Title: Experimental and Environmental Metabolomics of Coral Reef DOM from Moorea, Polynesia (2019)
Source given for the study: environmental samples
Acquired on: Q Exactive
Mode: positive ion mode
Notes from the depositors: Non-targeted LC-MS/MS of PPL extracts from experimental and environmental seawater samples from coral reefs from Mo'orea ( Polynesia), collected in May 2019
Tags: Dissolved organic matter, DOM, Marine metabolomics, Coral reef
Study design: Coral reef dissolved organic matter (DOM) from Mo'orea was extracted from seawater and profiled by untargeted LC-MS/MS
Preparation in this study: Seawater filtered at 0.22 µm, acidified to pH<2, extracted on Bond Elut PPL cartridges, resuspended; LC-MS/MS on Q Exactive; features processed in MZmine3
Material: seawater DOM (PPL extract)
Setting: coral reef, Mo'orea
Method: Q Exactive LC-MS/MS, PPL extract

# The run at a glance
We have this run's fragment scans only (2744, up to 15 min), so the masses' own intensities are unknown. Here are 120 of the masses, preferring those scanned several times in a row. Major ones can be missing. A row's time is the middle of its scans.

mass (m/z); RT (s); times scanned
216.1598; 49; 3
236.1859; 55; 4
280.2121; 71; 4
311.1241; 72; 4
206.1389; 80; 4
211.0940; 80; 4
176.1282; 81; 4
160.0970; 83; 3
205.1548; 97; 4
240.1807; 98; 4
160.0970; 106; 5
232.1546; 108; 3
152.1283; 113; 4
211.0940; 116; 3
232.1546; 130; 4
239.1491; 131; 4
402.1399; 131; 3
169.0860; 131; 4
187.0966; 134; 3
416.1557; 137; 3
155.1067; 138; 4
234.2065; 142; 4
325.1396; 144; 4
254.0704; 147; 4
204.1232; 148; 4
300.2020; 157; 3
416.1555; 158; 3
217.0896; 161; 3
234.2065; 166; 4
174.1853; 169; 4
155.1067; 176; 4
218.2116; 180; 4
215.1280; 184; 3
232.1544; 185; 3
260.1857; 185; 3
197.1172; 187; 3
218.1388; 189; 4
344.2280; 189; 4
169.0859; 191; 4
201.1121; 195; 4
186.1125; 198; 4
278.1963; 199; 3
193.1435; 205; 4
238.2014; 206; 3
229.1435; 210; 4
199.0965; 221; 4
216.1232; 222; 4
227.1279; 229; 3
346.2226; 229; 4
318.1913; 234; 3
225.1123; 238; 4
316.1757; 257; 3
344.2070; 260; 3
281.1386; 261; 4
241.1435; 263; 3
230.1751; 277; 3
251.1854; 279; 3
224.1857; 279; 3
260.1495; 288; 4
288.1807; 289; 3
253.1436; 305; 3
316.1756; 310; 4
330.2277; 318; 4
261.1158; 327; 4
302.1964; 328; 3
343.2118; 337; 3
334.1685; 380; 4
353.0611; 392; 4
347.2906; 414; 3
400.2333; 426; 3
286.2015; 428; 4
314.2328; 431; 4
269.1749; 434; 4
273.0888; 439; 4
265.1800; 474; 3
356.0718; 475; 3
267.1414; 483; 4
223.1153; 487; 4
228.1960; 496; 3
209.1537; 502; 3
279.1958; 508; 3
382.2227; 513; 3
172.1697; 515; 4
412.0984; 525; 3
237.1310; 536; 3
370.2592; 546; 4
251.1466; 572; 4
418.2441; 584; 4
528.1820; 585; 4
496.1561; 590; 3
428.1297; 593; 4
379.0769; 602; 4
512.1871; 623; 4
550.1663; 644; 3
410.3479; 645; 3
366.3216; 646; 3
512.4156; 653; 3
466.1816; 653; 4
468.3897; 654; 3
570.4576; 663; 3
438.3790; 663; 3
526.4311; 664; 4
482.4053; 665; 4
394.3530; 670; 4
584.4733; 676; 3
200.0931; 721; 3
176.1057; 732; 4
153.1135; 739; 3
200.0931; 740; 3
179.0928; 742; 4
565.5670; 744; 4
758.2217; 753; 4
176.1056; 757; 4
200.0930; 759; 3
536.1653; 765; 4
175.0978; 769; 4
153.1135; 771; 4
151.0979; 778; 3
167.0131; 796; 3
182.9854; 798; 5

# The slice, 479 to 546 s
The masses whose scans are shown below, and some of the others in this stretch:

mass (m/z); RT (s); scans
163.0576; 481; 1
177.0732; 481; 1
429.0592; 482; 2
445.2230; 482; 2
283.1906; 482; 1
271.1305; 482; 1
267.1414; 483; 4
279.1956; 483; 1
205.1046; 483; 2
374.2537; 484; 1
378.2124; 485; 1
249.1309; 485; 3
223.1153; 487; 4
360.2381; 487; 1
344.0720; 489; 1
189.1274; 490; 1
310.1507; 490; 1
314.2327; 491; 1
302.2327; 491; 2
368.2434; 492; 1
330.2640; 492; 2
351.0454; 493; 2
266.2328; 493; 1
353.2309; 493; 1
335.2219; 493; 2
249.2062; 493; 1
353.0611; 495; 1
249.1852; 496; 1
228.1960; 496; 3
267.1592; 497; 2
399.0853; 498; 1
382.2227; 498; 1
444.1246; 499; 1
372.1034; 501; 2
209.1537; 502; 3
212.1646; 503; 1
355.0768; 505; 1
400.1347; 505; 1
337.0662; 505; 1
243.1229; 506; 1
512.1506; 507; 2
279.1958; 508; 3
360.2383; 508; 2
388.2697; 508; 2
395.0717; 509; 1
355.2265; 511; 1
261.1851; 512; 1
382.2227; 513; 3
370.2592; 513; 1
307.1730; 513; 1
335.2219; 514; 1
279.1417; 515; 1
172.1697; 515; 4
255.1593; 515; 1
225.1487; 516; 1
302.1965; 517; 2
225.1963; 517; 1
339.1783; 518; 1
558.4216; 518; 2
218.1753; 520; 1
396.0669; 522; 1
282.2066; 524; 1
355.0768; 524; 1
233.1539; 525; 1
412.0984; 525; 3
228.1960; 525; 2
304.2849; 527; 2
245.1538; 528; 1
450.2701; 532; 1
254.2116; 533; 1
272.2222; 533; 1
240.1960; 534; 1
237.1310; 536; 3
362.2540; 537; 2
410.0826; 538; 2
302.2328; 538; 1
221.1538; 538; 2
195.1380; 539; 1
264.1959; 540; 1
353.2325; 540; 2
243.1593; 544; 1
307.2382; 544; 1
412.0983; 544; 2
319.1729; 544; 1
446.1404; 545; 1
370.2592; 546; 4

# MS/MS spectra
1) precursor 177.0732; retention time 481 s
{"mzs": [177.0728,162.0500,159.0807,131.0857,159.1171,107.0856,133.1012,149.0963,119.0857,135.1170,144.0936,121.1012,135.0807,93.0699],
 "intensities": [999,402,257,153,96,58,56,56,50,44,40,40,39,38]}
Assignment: Composition C11H13S+; not identified further. Possibly formed in the source. Confidence 0.93.
Peak formulas, by exact mass: 93.0699 C7H9+ loss of C4H4S; 107.0856 C8H11+ loss of C3H2S; 119.0857 C9H11+ loss of C2H2S; 131.0857 C10H11+ loss of CH2S; 162.0500 C10H10S+•; 177.0728 C11H13S+ precursor

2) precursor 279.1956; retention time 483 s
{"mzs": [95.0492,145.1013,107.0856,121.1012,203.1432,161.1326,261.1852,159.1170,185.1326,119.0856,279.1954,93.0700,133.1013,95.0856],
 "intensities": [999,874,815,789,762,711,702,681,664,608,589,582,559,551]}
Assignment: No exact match. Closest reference: Rupestonic acid, C=C(C(=O)O)C1CCC(C)C2CC(=O)C(C)=C2C1 ([M+H]+ 249.1485), shifted by +30.0470 (+C2H6). Likely C17H26O3, observed as [M+H]+. The scaffold is a hypothesis.
Peak formulas, by exact mass: 93.0700 C7H9+ loss of C10H18O3; 95.0492 C6H7O+ loss of C11H20O2; 95.0856 C7H11+ loss of C10H16O3; 107.0856 C8H11+ loss of C9H16O3; 119.0856 C9H11+ loss of C8H16O3; 145.1013 C11H13+ loss of C6H14O3; 159.1170 C12H15+ loss of C5H12O3; 161.1326 C12H17+ loss of C5H10O3; 185.1326 C14H17+; 203.1432 C14H19O+ loss of C3H8O2; 261.1852 C17H25O2+ loss of H2O; 279.1954 C17H27O3+ precursor

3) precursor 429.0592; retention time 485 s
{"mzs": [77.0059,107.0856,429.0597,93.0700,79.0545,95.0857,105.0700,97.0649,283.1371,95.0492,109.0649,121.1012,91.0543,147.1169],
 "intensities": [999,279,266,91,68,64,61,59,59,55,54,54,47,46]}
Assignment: Small ions: 109.0649 C7H9O+, 107.0856 C8H11+, 105.0700 C8H9+, 97.0649 C6H9O+, 95.0857 C7H11+, 95.0492 C6H7O+, 93.0700 C7H9+, 79.0545 C6H7+. No confident formula. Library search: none.

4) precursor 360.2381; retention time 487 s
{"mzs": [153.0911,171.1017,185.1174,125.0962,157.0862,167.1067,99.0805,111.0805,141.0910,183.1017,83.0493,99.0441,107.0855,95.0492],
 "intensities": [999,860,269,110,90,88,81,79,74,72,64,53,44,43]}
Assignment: Ion C18H34NO6+, likely [M+NH4]+ of C18H30O6; structure open. Confidence 0.72.
Peak formulas, by exact mass: 83.0493 C5H7O+; 95.0492 C6H7O+; 99.0441 C5H7O2+; 99.0805 C6H11O+; 107.0855 C8H11+; 111.0805 C7H11O+; 125.0962 C8H13O+; 141.0910 C8H13O2+; 153.0911 C9H13O2+; 157.0862 C8H13O3+; 167.1067 C10H15O2+ loss of C8H19NO4; 171.1017 C9H15O3+ loss of C9H19NO3; 183.1017 C10H15O3+ loss of C8H19NO3; 185.1174 C10H17O3+ loss of C8H17NO3

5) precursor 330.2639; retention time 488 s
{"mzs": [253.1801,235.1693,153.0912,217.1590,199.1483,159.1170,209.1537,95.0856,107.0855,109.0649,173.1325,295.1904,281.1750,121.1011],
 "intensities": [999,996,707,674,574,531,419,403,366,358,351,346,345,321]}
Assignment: Ion C18H36NO4+, likely [M+NH4]+ of C18H32O4; structure open. Confidence 0.75.
Peak formulas, by exact mass: 95.0856 C7H11+; 107.0855 C8H11+; 109.0649 C7H9O+; 153.0912 C9H13O2+; 159.1170 C12H15+; 173.1325 C13H17+; 199.1483 C15H19+; 217.1590 C15H21O+; 235.1693 C15H23O2+; 253.1801 C15H25O3+

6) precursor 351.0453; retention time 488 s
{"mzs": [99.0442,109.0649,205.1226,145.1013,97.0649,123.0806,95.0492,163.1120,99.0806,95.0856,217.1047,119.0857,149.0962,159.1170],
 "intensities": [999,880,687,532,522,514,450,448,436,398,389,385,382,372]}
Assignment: Small ions: 145.1013 C11H13+, 119.0857 C9H11+, 109.0649 C7H9O+, 99.0806 C6H11O+, 99.0442 C5H7O2+, 97.0649 C6H9O+, 95.0856 C7H11+, 95.0492 C6H7O+. No confident formula. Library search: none.

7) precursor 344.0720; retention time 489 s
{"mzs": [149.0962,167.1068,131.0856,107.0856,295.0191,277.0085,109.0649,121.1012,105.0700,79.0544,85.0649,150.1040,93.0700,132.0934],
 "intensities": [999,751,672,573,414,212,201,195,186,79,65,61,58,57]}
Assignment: Small ions: 131.0856 C10H11+, 109.0649 C7H9O+, 107.0856 C8H11+, 105.0700 C8H9+, 93.0700 C7H9+, 85.0649 C5H9O+, 79.0544 C6H7+. Candidate ion formulas, none certain: C15H19ClNO4S+ 0.15. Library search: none.

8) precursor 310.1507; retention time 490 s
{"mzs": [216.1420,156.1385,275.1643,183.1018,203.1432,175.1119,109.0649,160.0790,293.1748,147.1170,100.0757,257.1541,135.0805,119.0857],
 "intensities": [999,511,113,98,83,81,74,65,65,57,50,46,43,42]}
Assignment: Small ions: 109.0649 C7H9O+, 100.0757 C5H10NO+. No confident formula. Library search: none.

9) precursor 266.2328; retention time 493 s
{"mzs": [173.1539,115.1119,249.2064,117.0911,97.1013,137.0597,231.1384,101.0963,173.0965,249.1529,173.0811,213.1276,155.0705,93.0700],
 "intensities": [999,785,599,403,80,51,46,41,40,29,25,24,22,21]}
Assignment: [M+NH4]+ of C13H28O4, probably Tri(propylene glycol) butyl ether, CCCCOCC(C)OCC(C)OCC(C)O. Confidence 0.70.
Peak formulas, by exact mass: 97.1013 C7H13+; 101.0963 C6H13O+; 115.1119 C7H15O+; 117.0911 C6H13O2+; 173.1539 C10H21O2+; 249.2064 C13H29O4+ loss of NH3
Structure candidates for C13H28O4 [M+NH4]+, most likely first: Tri(propylene glycol) butyl ether, CCCCOCC(C)OCC(C)OCC(C)O, p=0.70; 3-[3-(3-butoxypropoxy)propoxy]propan-1-ol, CCCCOCCCOCCCOCCCO, p=0.08; other, p=0.22

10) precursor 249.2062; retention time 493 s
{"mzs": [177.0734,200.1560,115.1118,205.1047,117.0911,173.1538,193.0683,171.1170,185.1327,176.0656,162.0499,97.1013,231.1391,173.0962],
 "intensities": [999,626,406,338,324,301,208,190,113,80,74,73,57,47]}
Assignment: Elutes with scan 9, and together they fit one molecule, C13H28O4, as [M+NH4]+ there and [M+H]+ here. So this ion is probably C13H29O4+.

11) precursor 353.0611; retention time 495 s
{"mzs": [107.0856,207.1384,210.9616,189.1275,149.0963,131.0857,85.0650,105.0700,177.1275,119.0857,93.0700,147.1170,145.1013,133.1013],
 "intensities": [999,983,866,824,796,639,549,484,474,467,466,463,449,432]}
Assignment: Small ions: 147.1170 C11H15+, 145.1013 C11H13+, 131.0857 C10H11+, 119.0857 C9H11+, 107.0856 C8H11+, 105.0700 C8H9+, 93.0700 C7H9+, 85.0650 C5H9O+. No confident formula. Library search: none.

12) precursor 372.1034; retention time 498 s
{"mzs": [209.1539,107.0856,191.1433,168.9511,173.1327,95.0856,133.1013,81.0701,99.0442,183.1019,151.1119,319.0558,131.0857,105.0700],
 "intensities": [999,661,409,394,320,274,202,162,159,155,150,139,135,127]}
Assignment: Small ions: 151.1119 C10H15O+, 131.0857 C10H11+, 107.0856 C8H11+, 105.0700 C8H9+, 99.0442 C5H7O2+, 95.0856 C7H11+, 81.0701 C6H9+. Candidate ion formulas, none certain: C10H24NNaO10P+ 0.17. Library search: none.

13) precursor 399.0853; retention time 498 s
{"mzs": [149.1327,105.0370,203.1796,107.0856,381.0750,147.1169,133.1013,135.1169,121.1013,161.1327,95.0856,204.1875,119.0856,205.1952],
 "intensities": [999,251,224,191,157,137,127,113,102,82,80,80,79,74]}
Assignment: Precursor loses H2O to 381.0750. Small ions: 161.1327 C12H17+, 149.1327 C11H17+, 147.1169 C11H15+, 135.1169 C10H15+, 119.0856 C9H11+, 107.0856 C8H11+, 95.0856 C7H11+. Candidate ion formulas, none certain: C16H19N2O8S+ 0.14. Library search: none.

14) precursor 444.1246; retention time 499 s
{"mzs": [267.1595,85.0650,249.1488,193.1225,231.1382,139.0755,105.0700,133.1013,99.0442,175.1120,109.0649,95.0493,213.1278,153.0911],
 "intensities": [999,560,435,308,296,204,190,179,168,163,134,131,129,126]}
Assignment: Small ions: 153.0911 C9H13O2+, 139.0755 C8H11O2+, 109.0649 C7H9O+, 105.0700 C8H9+, 99.0442 C5H7O2+, 95.0493 C6H7O+, 85.0650 C5H9O+. No confident formula. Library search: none.

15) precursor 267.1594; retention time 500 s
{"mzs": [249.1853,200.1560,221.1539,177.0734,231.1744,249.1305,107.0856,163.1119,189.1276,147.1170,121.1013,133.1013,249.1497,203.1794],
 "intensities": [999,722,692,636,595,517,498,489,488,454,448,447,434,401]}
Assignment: Composition C15H23O4+; not identified further. Confidence 1.00.
Peak formulas, by exact mass: 107.0856 C8H11+ loss of C7H12O4; 147.1170 C11H15+ loss of C4H8O4; 163.1119 C11H15O+ loss of C4H8O3; 189.1276 C13H17O+ loss of C2H6O3; 221.1539 C14H21O2+ loss of CH2O2; 249.1497 C15H21O3+ loss of H2O

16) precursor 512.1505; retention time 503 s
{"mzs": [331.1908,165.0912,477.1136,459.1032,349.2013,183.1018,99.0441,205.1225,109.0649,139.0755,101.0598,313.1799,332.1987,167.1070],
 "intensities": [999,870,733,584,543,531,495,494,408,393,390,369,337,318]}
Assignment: Precursor loses H2O + NH3 to 477.1136. Small ions: 167.1070 C10H15O2+, 165.0912 C10H13O2+, 139.0755 C8H11O2+, 109.0649 C7H9O+, 101.0598 C5H9O2+, 99.0441 C5H7O2+. No confident formula. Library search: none.

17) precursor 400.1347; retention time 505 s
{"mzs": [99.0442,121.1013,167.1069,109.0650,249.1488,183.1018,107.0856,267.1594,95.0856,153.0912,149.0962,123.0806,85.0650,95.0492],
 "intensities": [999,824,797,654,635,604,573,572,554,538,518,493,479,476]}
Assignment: Small ions: 167.1069 C10H15O2+, 153.0912 C9H13O2+, 109.0650 C7H9O+, 107.0856 C8H11+, 99.0442 C5H7O2+, 95.0856 C7H11+, 95.0492 C6H7O+, 85.0650 C5H9O+. Candidate ion formulas, none certain: C25H19FNO3+ 0.32; C18H27NO5PS+ 0.18. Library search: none.

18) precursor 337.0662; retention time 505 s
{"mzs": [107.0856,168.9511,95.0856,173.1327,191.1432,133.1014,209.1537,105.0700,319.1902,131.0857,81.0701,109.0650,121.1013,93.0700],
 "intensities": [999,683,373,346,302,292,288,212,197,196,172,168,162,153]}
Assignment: Small ions: 131.0857 C10H11+, 109.0650 C7H9O+, 107.0856 C8H11+, 105.0700 C8H9+, 95.0856 C7H11+, 93.0700 C7H9+, 81.0701 C6H9+. No confident formula. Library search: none.

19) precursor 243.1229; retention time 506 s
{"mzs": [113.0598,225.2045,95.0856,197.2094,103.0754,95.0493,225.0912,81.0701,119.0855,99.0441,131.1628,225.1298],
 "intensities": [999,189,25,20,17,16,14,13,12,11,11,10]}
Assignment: Best ion formula, uncertain: C13H21O2S+. The selected precursor is its M+2 isotope peak. Confidence 0.58.

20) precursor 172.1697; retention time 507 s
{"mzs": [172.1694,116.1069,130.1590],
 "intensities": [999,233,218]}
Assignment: Ion C10H22NO+, likely [M+H]+ of C10H21NO; structure open. Confidence 0.99. Likely class: Carboxylic acids and derivatives.
Peak formulas, by exact mass: 116.1069 C6H14NO+ loss of C4H8; 130.1590 C8H20N+ loss of C2H2O; 172.1694 C10H22NO+ precursor
Structure candidates for C10H21NO [M+H]+, most likely first: N,N-Dibutylacetamide, CCCCN(CCCC)C(C)=O, p=0.39; other, p=0.61

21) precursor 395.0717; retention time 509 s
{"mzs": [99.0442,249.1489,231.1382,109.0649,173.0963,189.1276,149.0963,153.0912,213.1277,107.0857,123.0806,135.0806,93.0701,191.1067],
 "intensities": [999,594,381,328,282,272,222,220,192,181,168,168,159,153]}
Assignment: Small ions: 153.0912 C9H13O2+, 109.0649 C7H9O+, 107.0857 C8H11+, 99.0442 C5H7O2+, 93.0701 C7H9+. No confident formula. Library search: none.

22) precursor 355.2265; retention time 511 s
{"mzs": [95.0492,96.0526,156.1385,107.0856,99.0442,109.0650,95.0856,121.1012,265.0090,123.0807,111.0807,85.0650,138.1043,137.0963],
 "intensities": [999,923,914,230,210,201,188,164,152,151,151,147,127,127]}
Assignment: Small ions: 156.1385 C9H18NO+, 137.0963 C9H13O+, 111.0807 C7H11O+, 109.0650 C7H9O+, 107.0856 C8H11+, 99.0442 C5H7O2+, 95.0856 C7H11+, 95.0492 C6H7O+, 85.0650 C5H9O+. No confident formula. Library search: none.

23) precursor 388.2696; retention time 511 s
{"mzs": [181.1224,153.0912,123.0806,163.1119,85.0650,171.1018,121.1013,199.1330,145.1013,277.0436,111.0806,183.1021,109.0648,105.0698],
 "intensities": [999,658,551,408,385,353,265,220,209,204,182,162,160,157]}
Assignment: Ion C20H38NO6+, likely [M+NH4]+ of C20H34O6; structure open. Confidence 0.90.
Peak formulas, by exact mass: 85.0650 C5H9O+; 105.0698 C8H9+; 109.0648 C7H9O+; 111.0806 C7H11O+; 145.1013 C11H13+; 153.0912 C9H13O2+; 163.1119 C11H15O+; 171.1018 C9H15O3+; 181.1224 C11H17O2+; 183.1021 C10H15O3+; 199.1330 C11H19O3+ loss of C9H19NO3

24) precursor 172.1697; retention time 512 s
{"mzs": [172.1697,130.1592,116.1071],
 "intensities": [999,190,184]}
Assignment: Ion C10H22NO+, likely [M+H]+ of C10H21NO; structure open. Confidence 0.99.
Peak formulas, by exact mass: 116.1071 C6H14NO+ loss of C4H8; 130.1592 C8H20N+ loss of C2H2O; 172.1697 C10H22NO+ precursor
Structure candidates for C10H21NO [M+H]+, most likely first: N,N-Dibutylacetamide, CCCCN(CCCC)C(C)=O, p=0.39; other, p=0.61

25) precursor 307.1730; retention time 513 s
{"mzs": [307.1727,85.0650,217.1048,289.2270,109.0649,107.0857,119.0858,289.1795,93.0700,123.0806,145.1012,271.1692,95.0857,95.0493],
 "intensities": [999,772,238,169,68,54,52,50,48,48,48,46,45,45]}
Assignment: Best ion formula, uncertain: C18H27O2S+. Confidence 0.64.
Peak formulas, by exact mass: 85.0650 C5H9O+; 93.0700 C7H9+; 95.0493 C6H7O+; 95.0857 C7H11+; 107.0857 C8H11+; 109.0649 C7H9O+ loss of C11H18OS; 119.0858 C9H11+ loss of C9H16O2S; 145.1012 C11H13+ loss of C7H14O2S; 217.1048 C14H17S+ loss of C4H10O2; 271.1692 C18H23O2+; 307.1727 C18H27O2S+ precursor

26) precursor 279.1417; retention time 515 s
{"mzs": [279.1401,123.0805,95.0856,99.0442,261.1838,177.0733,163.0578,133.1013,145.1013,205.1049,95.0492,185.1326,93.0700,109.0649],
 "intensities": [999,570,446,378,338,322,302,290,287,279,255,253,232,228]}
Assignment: Candidate ion formulas, none certain: C16H23O2S+ 0.70. Assuming C16H23O2S+: fragments: 205.1049 C13H17S+, 185.1326 C14H17+, 177.0733 C11H13S+, 163.0578 C10H11S+, 145.1013 C11H13+, 109.0649 C7H9O+, 99.0442 C5H7O2+, 95.0856 C7H11+, 95.0492 C6H7O+, 93.0700 C7H9+. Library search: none.

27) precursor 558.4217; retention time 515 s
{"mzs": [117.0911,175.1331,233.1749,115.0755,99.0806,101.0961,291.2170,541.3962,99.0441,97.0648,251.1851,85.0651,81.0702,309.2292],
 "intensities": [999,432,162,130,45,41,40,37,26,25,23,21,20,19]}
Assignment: [M+NH4]+ of C27H56O10; best candidate, uncertain: PPG (9), CC(O)COC(C)COC(C)COC(C)COC(C)COC(C)COC(C)COC(C)COC(C)CO. Confidence 0.66. Likely class: Organooxygen compounds.
Peak formulas, by exact mass: 99.0806 C6H11O+; 101.0961 C6H13O+; 115.0755 C6H11O2+; 117.0911 C6H13O2+; 175.1331 C9H19O3+; 233.1749 C12H25O4+; 291.2170 C15H31O5+
Structure candidates for C27H56O10 [M+NH4]+, most likely first: PPG (9), CC(O)COC(C)COC(C)COC(C)COC(C)COC(C)COC(C)COC(C)COC(C)CO, p=0.66; other, p=0.34

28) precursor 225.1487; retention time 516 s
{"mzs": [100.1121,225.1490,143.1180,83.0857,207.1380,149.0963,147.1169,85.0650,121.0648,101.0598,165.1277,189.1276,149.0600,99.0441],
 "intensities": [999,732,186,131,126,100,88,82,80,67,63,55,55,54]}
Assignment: Ion C13H21O3+, likely [M+H]+ of C13H20O3; structure open.

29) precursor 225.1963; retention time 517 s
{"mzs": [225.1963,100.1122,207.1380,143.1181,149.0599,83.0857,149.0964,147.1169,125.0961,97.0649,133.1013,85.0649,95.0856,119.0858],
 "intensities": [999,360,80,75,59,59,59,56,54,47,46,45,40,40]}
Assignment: Tentatively Dicyclohexylurea, O=C(NC1CCCCC1)NC1CCCCC1 or a related isomer (C13H24N2O, [M+H]+). Confidence 0.67.
Peak formulas, by exact mass: 83.0857 C6H11+ loss of C7H14N2O; 85.0649 C5H9O+ loss of C8H16N2; 95.0856 C7H11+ loss of C6H14N2O; 97.0649 C6H9O+ loss of C7H16N2; 100.1122 C6H14N+ loss of C7H11NO; 119.0858 C9H11+; 125.0961 C8H13O+ loss of C5H12N2; 143.1181 C7H15N2O+ loss of C6H10; 147.1169 C11H15+; 225.1963 C13H25N2O+ precursor
Structure candidates for C13H24N2O [M+H]+, most likely first: Dicyclohexylurea, O=C(NC1CCCCC1)NC1CCCCC1, p=0.22; other, p=0.78

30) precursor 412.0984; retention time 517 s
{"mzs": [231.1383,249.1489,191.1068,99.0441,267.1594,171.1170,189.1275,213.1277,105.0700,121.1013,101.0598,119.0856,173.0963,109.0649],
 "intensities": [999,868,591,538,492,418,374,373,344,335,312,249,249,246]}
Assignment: Small ions: 171.1170 C13H15+, 119.0856 C9H11+, 109.0649 C7H9O+, 105.0700 C8H9+, 101.0598 C5H9O2+, 99.0441 C5H7O2+. Candidate ion formulas, none certain: C19H23ClNO5S+ 0.31. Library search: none.

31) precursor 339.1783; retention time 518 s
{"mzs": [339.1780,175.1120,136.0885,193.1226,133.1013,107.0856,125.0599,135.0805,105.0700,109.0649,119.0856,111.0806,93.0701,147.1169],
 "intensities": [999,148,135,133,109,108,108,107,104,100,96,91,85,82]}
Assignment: Best ion formula, uncertain: C16H28NaO6+. This ion alone may not settle the call. Confidence 0.70.
Peak formulas, by exact mass: 93.0701 C7H9+; 105.0700 C8H9+; 107.0856 C8H11+; 109.0649 C7H9O+; 111.0806 C7H11O+; 119.0856 C9H11+; 125.0599 C7H9O2+; 136.0885 C9H12O+•; 147.1169 C11H15+; 175.1120 C12H15O+; 193.1226 C12H17O2+; 339.1780 C16H28NaO6+ precursor

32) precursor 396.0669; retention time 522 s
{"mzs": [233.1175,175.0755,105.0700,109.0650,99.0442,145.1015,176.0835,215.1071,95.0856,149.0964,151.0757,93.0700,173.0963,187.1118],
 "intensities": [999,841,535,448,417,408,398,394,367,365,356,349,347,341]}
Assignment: Small ions: 151.0757 C9H11O2+, 145.1015 C11H13+, 109.0650 C7H9O+, 105.0700 C8H9+, 99.0442 C5H7O2+, 95.0856 C7H11+, 93.0700 C7H9+. Candidate ion formulas, none certain: C11H20NNaO11P+ 0.14; C18H19ClNO5S+ 0.13. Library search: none.

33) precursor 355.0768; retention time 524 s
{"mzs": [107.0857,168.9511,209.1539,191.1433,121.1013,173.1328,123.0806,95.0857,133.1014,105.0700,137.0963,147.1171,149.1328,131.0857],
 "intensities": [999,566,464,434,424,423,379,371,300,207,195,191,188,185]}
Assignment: Small ions: 149.1328 C11H17+, 147.1171 C11H15+, 137.0963 C9H13O+, 131.0857 C10H11+, 107.0857 C8H11+, 105.0700 C8H9+, 95.0857 C7H11+. No confident formula. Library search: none.

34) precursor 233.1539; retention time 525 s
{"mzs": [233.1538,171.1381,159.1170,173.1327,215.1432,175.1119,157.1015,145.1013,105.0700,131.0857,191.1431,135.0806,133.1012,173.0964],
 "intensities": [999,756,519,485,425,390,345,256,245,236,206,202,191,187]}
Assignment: Composition C15H21O2+; not identified further. Confidence 1.00.
Peak formulas, by exact mass: 105.0700 C8H9+ loss of C7H12O2; 131.0857 C10H11+ loss of C5H10O2; 145.1013 C11H13+ loss of C4H8O2; 157.1015 C12H13+ loss of C3H8O2; 159.1170 C12H15+ loss of C3H6O2; 173.0964 C12H13O+ loss of C3H8O; 173.1327 C13H17+ loss of C2H4O2; 175.1119 C12H15O+ loss of C3H6O; 191.1431 C13H19O+ loss of C2H2O; 215.1432 C15H19O+ loss of H2O; 233.1538 C15H21O2+ precursor

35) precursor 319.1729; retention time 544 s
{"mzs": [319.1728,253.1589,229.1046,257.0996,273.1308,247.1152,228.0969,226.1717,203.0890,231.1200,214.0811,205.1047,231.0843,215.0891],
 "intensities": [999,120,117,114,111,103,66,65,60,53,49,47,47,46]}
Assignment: Formula only (level 4): C19H26O2S, [M+H]+.
Peak formulas, by exact mass: 203.0890 C13H15S+ loss of C6H12O2; 205.1047 C13H17S+ loss of C6H10O2; 214.0811 C14H14S+•; 215.0891 C14H15S+ loss of C5H12O2; 226.1717 C17H22+•; 228.0969 C15H16S+•; 229.1046 C15H17S+ loss of C4H10O2; 231.0843 C14H15OS+ loss of C5H12O; 231.1200 C15H19S+ loss of C4H8O2; 247.1152 C15H19OS+ loss of C4H8O; 253.1589 C18H21O+; 257.0996 C16H17OS+; 273.1308 C17H21OS+ loss of C2H6O; 319.1728 C19H27O2S+ precursor

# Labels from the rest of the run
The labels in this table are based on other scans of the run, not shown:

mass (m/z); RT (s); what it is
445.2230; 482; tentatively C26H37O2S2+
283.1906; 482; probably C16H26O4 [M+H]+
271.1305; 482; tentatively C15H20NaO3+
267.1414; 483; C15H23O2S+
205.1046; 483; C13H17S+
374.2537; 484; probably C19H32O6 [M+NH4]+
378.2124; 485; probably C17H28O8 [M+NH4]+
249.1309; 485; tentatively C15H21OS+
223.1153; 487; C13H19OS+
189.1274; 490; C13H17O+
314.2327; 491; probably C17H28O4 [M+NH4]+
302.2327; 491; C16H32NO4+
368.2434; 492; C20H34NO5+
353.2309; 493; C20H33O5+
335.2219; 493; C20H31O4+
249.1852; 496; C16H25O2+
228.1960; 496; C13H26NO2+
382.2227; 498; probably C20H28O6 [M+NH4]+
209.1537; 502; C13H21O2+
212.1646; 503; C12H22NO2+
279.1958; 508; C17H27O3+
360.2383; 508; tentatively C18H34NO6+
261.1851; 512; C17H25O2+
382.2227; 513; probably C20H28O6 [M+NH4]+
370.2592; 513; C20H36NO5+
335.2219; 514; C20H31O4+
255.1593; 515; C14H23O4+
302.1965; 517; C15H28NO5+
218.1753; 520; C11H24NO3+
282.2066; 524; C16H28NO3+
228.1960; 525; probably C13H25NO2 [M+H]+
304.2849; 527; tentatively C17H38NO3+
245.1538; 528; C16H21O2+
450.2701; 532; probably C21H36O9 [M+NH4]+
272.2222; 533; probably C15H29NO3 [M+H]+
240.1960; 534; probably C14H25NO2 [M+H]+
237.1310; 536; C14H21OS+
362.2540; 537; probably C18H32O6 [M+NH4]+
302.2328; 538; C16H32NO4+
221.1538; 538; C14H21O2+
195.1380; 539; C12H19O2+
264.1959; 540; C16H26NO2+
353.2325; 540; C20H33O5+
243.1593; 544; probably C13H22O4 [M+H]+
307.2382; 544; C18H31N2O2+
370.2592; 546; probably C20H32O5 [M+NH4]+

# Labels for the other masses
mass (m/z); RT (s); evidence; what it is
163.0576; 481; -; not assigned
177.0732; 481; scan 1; probably C11H13S+
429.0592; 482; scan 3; not assigned
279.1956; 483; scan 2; probably C17H26O3 [M+H]+
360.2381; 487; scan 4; probably C18H30O6 [M+NH4]+
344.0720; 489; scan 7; not assigned
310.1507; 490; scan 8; not assigned
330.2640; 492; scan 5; probably C18H32O4 [M+NH4]+
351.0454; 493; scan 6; not assigned
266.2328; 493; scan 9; likely Tri(propylene glycol) butyl ether, C13H28O4 [M+NH4]+, usually a lab contaminant
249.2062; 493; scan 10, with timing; probably [M+H]+ of the molecule that gives 266.2328 (likely Tri(propylene glycol) butyl ether), usually a lab contaminant
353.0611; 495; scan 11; not assigned
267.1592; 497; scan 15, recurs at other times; C15H23O4+ (perhaps background, or a peak's tail)
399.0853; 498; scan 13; not assigned
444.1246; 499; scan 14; not assigned
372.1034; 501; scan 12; not assigned
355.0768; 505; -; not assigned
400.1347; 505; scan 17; not assigned
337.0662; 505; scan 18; not assigned
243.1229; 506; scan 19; perhaps an isotope peak of C13H21O2S+
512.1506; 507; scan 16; not assigned
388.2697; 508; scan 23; probably C20H34O6 [M+NH4]+
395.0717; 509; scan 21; not assigned
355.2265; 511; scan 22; not assigned
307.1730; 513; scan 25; tentatively C18H27O2S+
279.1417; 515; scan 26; not assigned
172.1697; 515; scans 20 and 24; probably C10H21NO [M+H]+
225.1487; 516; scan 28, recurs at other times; probably C13H20O3 [M+H]+ (perhaps background, or a peak's tail)
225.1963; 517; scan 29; tentatively Dicyclohexylurea or an isomer, C13H24N2O [M+H]+, usually a lab contaminant
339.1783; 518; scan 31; tentatively C16H28NaO6+
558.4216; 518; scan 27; tentatively PPG (9), C27H56O10 [M+NH4]+, usually a lab contaminant
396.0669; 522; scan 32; not assigned
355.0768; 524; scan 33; not assigned
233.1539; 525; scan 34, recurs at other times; C15H21O2+ (perhaps background, or a peak's tail)
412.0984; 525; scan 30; not assigned
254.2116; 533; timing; probably [M+H-H2O]+ of the molecule that gives 272.2222 (C15H29NO3)
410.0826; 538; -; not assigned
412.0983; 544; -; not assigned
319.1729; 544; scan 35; probably C19H26O2S [M+H]+
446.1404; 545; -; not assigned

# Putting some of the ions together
- At 493 s, 2 masses probably come from one molecule, likely Tri(propylene glycol) butyl ether (C13H28O4), usually a lab contaminant: 266.2328 [M+NH4]+ and 249.2062 [M+H]+.
- At 533 s, 2 masses probably come from one molecule, C15H29NO3: 272.2222 [M+H]+ and 254.2116 [M+H-H2O]+.